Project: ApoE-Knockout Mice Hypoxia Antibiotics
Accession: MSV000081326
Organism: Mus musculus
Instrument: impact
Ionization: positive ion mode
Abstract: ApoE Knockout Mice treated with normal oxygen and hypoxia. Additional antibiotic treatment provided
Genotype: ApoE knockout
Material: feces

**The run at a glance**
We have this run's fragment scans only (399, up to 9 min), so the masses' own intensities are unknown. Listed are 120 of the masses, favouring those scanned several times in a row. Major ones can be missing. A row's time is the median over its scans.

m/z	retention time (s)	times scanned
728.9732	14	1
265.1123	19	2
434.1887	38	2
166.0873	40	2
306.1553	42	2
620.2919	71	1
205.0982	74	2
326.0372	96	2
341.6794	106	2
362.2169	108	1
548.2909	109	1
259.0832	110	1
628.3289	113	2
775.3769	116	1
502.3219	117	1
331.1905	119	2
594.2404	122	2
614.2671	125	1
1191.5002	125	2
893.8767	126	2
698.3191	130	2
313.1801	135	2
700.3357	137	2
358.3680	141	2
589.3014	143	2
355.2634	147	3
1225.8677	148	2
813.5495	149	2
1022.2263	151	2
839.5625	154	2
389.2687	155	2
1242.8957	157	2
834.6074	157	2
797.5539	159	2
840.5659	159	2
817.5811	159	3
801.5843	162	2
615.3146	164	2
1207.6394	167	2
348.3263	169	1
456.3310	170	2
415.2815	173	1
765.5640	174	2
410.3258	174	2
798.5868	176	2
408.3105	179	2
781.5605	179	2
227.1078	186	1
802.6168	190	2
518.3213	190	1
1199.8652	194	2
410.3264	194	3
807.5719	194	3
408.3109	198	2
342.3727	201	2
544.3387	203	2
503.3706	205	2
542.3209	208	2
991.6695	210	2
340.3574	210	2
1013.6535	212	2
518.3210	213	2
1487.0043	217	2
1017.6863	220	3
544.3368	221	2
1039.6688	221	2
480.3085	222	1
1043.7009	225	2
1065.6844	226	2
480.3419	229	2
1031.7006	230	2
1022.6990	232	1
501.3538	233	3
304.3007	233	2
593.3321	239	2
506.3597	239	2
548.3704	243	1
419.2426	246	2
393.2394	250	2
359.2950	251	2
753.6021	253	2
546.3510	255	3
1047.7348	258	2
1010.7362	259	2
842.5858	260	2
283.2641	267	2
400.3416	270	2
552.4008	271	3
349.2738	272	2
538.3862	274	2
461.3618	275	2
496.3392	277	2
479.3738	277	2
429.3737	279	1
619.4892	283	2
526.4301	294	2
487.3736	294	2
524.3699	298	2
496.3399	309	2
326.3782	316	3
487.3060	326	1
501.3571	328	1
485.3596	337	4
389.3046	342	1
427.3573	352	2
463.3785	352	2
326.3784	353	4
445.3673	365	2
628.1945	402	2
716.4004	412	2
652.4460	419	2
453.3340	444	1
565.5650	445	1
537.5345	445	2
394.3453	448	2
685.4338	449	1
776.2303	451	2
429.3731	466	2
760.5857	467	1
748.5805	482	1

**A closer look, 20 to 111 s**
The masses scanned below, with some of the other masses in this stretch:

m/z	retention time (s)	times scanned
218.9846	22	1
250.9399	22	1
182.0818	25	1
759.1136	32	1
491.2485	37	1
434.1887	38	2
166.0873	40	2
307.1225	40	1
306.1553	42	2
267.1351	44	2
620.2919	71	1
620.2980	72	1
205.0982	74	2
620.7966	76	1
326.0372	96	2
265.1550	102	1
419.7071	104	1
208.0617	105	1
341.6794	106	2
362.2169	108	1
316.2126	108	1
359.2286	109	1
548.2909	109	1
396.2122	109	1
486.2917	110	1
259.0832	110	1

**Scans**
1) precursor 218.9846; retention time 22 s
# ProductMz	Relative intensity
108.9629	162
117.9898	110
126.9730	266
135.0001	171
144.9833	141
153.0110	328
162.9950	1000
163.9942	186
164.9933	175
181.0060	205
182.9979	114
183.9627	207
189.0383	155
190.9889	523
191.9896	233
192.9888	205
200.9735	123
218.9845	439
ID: Ion formula probably C11H4ClO3+. Much of the strong signal is not assigned to this ion.

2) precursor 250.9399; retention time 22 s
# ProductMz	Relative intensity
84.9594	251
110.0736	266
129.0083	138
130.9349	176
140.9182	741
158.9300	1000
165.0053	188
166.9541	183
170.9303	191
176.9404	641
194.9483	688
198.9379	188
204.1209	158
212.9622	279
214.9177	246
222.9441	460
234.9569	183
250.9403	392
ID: Likely inorganic or metal-containing ion.

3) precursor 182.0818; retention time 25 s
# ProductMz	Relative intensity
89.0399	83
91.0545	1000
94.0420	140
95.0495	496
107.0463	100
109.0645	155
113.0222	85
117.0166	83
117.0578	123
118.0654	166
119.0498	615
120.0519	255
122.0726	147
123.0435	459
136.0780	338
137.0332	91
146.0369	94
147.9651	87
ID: Tentatively Tyrosine, NC(Cc1ccc(O)cc1)C(=O)O (C9H11NO3, [M+H]+). Class: Carboxylic acids and derivatives.
Peak formulas, by exact mass:
- 123.0435 C7H7O2+ loss of C2H5NO
- 122.0726 C8H10O+•
- 119.0498 C8H7O+ loss of CH5NO2
- 118.0654 C8H8N+ loss of CH2O2 + H2O
- 117.0578 C8H7N+•
- 109.0645 C7H9O+ loss of C2H3NO2
- 95.0495 C6H7O+ loss of C3H5NO2
- 94.0420 C6H6O+•
- 91.0545 C7H7+ loss of C2H5NO3
- 89.0399 C7H5+ loss of C2H7NO3
Structure candidates for C9H11NO3 [M+H]+, most likely first:
- Tyrosine, NC(Cc1ccc(O)cc1)C(=O)O (0.58)
- something else (0.42)

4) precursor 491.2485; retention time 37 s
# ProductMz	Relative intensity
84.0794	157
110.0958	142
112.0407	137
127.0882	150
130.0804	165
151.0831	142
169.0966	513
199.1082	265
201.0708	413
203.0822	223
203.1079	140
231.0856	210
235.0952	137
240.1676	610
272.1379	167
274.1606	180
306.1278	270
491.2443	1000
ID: Fragments with one fitting formula: 127.0882 C6H11N2O+, 112.0407 C5H6NO2+.

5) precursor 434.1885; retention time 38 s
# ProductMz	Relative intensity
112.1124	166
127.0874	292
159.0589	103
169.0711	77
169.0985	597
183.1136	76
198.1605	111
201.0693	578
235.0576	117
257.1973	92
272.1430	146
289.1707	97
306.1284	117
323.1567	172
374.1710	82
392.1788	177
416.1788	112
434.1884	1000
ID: Ion C17H32N5O4S2+, likely [M+H]+ of C17H31N5O4S2; structure open.
Peak formulas, by exact mass:
- 434.1884 precursor
- 416.1788 C17H30N5O3S2+ loss of H2O
- 392.1788 C15H30N5O3S2+ loss of C2H2O
- 374.1710 C15H28N5O2S2+ loss of C2H4O2
- 306.1284 C15H20N3O2S+
- 289.1707 C12H25N4O2S+
- 272.1430 C12H22N3O2S+
- 257.1973 C12H25N4O2+
- 198.1605 C10H20N3O+
- 183.1136 C9H15N2O2+
- 169.0985 C8H13N2O2+
- 159.0589 C6H11N2OS+
- 127.0874 C6H11N2O+
- 112.1124 C7H14N+

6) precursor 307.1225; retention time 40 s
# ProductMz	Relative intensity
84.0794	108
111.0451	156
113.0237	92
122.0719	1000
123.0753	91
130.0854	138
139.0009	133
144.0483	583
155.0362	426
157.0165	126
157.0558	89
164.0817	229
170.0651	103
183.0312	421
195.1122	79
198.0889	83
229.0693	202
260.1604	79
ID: Ion formula probably C14H19N4O2S+. A better scan would help confirm this.
Peak formulas, by exact mass:
- 195.1122 C10H15N2O2+
- 170.0651 C8H12NOS+
- 164.0817 C8H10N3O+
- 144.0483 C6H10NOS+
- 122.0719 C6H8N3+
- 111.0451 C6H7O2+
Structure candidates for C14H19N4O2S [M]+, most likely first:
- CC(=O)OCCc1sc[n+](Cc2cnc(C)nc2N)c1C (0.25)
- CC(=O)Nc1ccc(C[n+]2csc(CCO)c2C)c(N)n1 (0.09)
- something else (0.66)

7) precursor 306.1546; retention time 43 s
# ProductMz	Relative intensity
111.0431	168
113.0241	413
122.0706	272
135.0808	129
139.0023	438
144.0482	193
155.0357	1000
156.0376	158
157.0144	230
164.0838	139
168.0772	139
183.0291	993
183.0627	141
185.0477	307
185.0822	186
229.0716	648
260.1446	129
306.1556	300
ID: Ion formula probably C13H24NO7+.
Peak formulas, by exact mass:
- 306.1556 precursor
- 229.0716 C10H13O6+
- 185.0822 C9H13O4+
- 164.0838 C10H12O2+•
- 157.0144 C6H5O5+
- 135.0808 C9H11O+
- 113.0241 C5H5O3+

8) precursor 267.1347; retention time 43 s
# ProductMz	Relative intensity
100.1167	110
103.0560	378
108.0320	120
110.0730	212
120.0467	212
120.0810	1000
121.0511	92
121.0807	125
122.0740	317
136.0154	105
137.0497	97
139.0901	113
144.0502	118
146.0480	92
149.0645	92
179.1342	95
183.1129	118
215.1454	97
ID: Ion C13H19N2O4+, likely [M+H]+ of C13H18N2O4; structure open. A better scan would help confirm this.
Peak formulas, by exact mass:
- 183.1129 C9H15N2O2+ loss of C4H4O2
- 136.0154 C7H4O3+•
- 122.0740 C8H10O+•
- 120.0810 C8H10N+
- 108.0320 C5H4N2O+•

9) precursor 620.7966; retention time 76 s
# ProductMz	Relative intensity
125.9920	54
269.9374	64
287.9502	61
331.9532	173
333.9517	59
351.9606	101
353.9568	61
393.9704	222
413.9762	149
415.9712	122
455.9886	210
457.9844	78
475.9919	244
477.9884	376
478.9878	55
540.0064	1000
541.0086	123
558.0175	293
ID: Likely inorganic or metal-containing ion.

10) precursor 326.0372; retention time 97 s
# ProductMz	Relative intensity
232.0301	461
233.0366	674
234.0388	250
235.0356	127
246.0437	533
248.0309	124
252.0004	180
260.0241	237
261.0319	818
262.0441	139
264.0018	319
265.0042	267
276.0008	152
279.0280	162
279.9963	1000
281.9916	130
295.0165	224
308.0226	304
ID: [M+H]+ of C11H11N5O3S2, probably Urothion, CSc1c(C(O)CO)sc2nc3nc(N)[nH]c(=O)c3nc12. Class: Pteridines and derivatives.
Peak formulas, by exact mass:
- 279.9963 C9H6N5O2S2+ loss of C2H6O
- 276.0008 C10H6N5OS2+
- 264.0018 C9H6N5OS2+ loss of C2H6O2
- 261.0319 C10H7N5O2S+•
- 260.0241 C10H6N5O2S+
- 252.0004 C8H6N5OS2+ loss of C3H6O2
- 246.0437 C10H8N5OS+ loss of CH4O2S
- 233.0366 C9H7N5OS+•
- 232.0301 C9H6N5OS+ loss of C2H6O2S
Structure candidates for C11H11N5O3S2 [M+H]+, most likely first:
- Urothion, CSc1c(C(O)CO)sc2nc3nc(N)[nH]c(=O)c3nc12 (0.75)
- something else (0.25)

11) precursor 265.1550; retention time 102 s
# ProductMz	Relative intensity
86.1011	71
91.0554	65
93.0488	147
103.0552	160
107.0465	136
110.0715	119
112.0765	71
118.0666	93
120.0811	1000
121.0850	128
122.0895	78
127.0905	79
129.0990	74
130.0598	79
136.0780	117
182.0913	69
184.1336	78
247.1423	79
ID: Ion C14H21N2O3+, likely [M+H]+ of C14H20N2O3; structure open. Class: Carboxylic acids and derivatives.
Peak formulas, by exact mass:
- 184.1336 C10H18NO2+ loss of C4H3NO
- 120.0811 C8H10N+
- 118.0666 C8H8N+
- 112.0765 C6H10NO+
- 107.0465 C2H7N2O3+
- 103.0552 C8H7+
- 91.0554 C7H7+

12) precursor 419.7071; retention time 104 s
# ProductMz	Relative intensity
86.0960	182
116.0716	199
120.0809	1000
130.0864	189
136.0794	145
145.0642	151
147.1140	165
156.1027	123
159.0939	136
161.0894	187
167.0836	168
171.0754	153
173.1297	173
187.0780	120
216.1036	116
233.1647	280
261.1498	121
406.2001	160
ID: Fragments with one fitting formula: 120.0809 C8H10N+, 116.0716 C5H10NO2+, 86.0960 C5H12N+. Often a marker: 120.0809 (phenylalanine immonium), 86.0960 (leucine or isoleucine immonium); isomers are possible.

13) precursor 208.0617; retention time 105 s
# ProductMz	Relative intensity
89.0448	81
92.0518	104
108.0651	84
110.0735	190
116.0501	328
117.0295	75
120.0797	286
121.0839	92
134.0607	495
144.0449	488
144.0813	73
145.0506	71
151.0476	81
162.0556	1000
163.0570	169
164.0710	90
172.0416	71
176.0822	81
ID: The ion is C10H10NO4+. A better scan would help confirm this.
Peak formulas, by exact mass:
- 164.0710 C9H10NO2+ loss of CO2
- 162.0556 C9H8NO2+ loss of CH2O2
- 144.0449 C9H6NO+ loss of CH2O2 + H2O
- 134.0607 C8H8NO+ loss of C2H2O3
- 116.0501 C8H6N+ loss of C2H4O4
Structure candidates for C10H9NO4 [M+H]+, most likely first:
- JS-1, O=C(O)C1Cc2cc(O)c(O)cc2C=N1 (0.07)
- 2-methyl-5,6-dioxo-1,3-dihydroindole-2-carboxylic acid, CC1(C(=O)O)CC2=CC(=O)C(=O)C=C2N1 (0.03)
- something else (0.90)

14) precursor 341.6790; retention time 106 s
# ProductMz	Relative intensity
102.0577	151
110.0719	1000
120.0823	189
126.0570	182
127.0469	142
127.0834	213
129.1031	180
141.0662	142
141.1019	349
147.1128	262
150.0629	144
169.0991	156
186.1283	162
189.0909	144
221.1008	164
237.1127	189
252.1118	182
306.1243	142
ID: Fragments with one fitting formula: 120.0823 C8H10N+. Often a marker: 120.0823 (phenylalanine immonium); isomers are possible.

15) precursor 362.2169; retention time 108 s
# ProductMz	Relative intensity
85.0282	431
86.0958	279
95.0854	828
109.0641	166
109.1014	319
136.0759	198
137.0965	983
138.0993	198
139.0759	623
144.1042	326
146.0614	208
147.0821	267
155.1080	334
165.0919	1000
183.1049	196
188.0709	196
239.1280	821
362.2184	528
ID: Probably CAR 10:1;O3, C17H31NO7, as [M+H]+.
Peak formulas, by exact mass:
- 362.2184 precursor
- 188.0709 C11H10NO2+
- 183.1049 C13H13N+•
- 165.0919 C10H13O2+
- 155.1080 C9H15O2+
- 147.0821 C10H11O+
- 146.0614 C9H8NO+
- 139.0759 C8H11O2+
- 137.0965 C9H13O+
- 136.0759 C8H10NO+
- 109.1014 C8H13+
- 109.0641 C7H9O+
- 95.0854 C7H11+
- 86.0958 C5H12N+
- 85.0282 C4H5O2+

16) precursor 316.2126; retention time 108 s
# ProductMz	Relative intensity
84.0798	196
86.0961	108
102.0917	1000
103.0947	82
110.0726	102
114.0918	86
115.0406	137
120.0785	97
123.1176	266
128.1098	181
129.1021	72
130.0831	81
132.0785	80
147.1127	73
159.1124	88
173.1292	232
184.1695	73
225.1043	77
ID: Ion formula probably C16H30NO5+. A better scan would help confirm this.
Peak formulas, by exact mass:
- 184.1695 C11H22NO+
- 123.1176 C9H15+
- 115.0406 C5H7O3+
- 114.0918 C6H12NO+
- 102.0917 C5H12NO+
- 86.0961 C5H12N+
- 84.0798 C5H10N+
Structure candidates for C16H29NO5 [M+H]+, most likely first:
- COC(=O)CCC(=O)OCCN1C(C)(C)CC(O)CC1(C)C (0.22)
- C=C(CC(=O)OC)OOCCN1C(C)(C)CC(O)CC1(C)C (0.04)
- COC(=O)CCC(=O)OCCN1C(C)(C)CCC(O)C1(C)C (0.03)
- something else (0.71)

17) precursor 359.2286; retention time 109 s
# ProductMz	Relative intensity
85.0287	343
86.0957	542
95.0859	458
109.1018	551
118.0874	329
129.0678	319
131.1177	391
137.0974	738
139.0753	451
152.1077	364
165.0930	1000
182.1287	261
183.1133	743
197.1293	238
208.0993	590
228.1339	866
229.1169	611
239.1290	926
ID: Ion C16H31N4O5+, likely [M+H]+ of C16H30N4O5; structure open. A better scan would help confirm this.
Peak formulas, by exact mass:
- 239.1290 C13H19O4+
- 228.1339 C10H18N3O3+
- 197.1293 C10H17N2O2+
- 183.1133 C9H15N2O2+
- 182.1287 C9H16N3O+
- 152.1077 C9H14NO+
- 139.0753 C8H11O2+
- 137.0974 C9H13O+
- 131.1177 C6H15N2O+
- 118.0874 C5H12NO2+
- 109.1018 C8H13+
- 95.0859 C7H11+
- 86.0957 C5H12N+
- 85.0287 C4H5O2+
Structure candidates for C16H30N4O5 [M+H]+, most likely first:
- Ile-Gln-Val, CCC(C)C(N)C(=O)NC(CCC(N)=O)C(=O)NC(C(=O)O)C(C)C (0.17)
- Leu-Gln-Val, CC(C)CC(N)C(=O)NC(CCC(N)=O)C(=O)NC(C(=O)O)C(C)C (0.08)
- something else (0.75)

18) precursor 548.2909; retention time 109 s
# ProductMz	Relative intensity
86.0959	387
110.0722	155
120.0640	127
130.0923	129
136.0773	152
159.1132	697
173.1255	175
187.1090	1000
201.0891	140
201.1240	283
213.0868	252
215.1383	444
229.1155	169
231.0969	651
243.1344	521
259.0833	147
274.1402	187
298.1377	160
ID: Ion C23H42N5O10+, likely [M+H]+ of C23H41N5O10; structure open. A better scan would help confirm this.
Peak formulas, by exact mass:
- 298.1377 C8H20N5O7+
- 274.1402 C11H20N3O5+
- 243.1344 C11H19N2O4+
- 229.1155 C5H17N4O6+
- 213.0868 C9H13N2O4+
- 201.1240 C9H17N2O3+
- 201.0891 C8H13N2O4+
- 187.1090 C8H15N2O3+
- 159.1132 C7H15N2O2+
- 136.0773 C8H10NO+
- 110.0722 C5H8N3+
- 86.0959 C5H12N+
Structure candidates for C23H41N5O10 [M+H]+, most likely first:
- CC(C)CC(NC(=O)C(NC(=O)C(N)CO)C(C)C)C(=O)NC(CCC(=O)O)C(=O)NC(C(=O)O)C(C)O (in silico) (0.11)
- something else (0.89)

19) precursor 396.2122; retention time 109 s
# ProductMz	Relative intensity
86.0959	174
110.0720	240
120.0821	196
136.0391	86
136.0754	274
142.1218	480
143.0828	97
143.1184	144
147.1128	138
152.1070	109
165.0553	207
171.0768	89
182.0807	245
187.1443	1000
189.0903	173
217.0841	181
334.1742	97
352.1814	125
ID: Ion formula probably C19H30N3O6+.
Peak formulas, by exact mass:
- 217.0841 C8H13N2O5+
- 187.1443 C9H19N2O2+
- 182.0807 C9H12NO3+
- 171.0768 C7H11N2O3+
- 165.0553 C9H9O3+
- 152.1070 C9H14NO+
- 147.1128 C6H15N2O2+
- 143.1184 C7H15N2O+
- 143.0828 C6H11N2O2+
- 142.1218 C8H16NO+
- 136.0754 C8H10NO+
- 136.0391 C7H6NO2+
- 120.0821 C8H10N+
- 110.0720 C5H8N3+
- 86.0959 C5H12N+
Structure candidates for C19H29N3O6 [M+H]+, most likely first:
- Thr-Ile-Tyr, CCC(C)C(NC(=O)C(N)C(C)O)C(=O)NC(Cc1ccc(O)cc1)C(=O)O (0.08)
- Thr-Leu-Tyr, CC(C)CC(NC(=O)C(N)C(C)O)C(=O)NC(Cc1ccc(O)cc1)C(=O)O (0.04)
- Leu-Thr-Tyr, CC(C)CC(N)C(=O)NC(C(=O)NC(Cc1ccc(O)cc1)C(=O)O)C(C)O (0.04)
- something else (0.84)

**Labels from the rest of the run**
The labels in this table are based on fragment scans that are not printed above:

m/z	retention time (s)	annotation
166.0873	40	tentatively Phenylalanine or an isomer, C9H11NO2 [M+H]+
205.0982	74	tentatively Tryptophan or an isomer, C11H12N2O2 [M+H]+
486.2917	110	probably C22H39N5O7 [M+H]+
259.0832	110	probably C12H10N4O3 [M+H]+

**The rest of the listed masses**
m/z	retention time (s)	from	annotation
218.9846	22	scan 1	tentatively C11H4ClO3+ (the spectrum may be mixed)
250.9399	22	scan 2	probably an inorganic or metal-containing ion
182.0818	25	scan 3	tentatively Tyrosine, C9H11NO3 [M+H]+
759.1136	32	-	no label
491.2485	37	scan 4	no label
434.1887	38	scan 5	probably C17H31N5O4S2 [M+H]+
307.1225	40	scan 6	tentatively C14H19N4O2S+
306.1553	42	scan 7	tentatively C13H24NO7+
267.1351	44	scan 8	probably C13H18N2O4 [M+H]+
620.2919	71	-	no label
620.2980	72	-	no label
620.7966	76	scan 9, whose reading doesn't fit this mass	no label
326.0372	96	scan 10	likely Urothion, C11H11N5O3S2 [M+H]+
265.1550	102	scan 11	probably C14H20N2O3 [M+H]+
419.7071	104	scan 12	no label
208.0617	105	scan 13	probably C10H10NO4+
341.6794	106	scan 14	no label
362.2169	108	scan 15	likely CAR 10:1;O3, C17H31NO7 [M+H]+
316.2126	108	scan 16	tentatively C16H30NO5+
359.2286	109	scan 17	probably C16H30N4O5 [M+H]+
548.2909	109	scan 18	probably C23H41N5O10 [M+H]+
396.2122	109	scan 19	tentatively C19H30N3O6+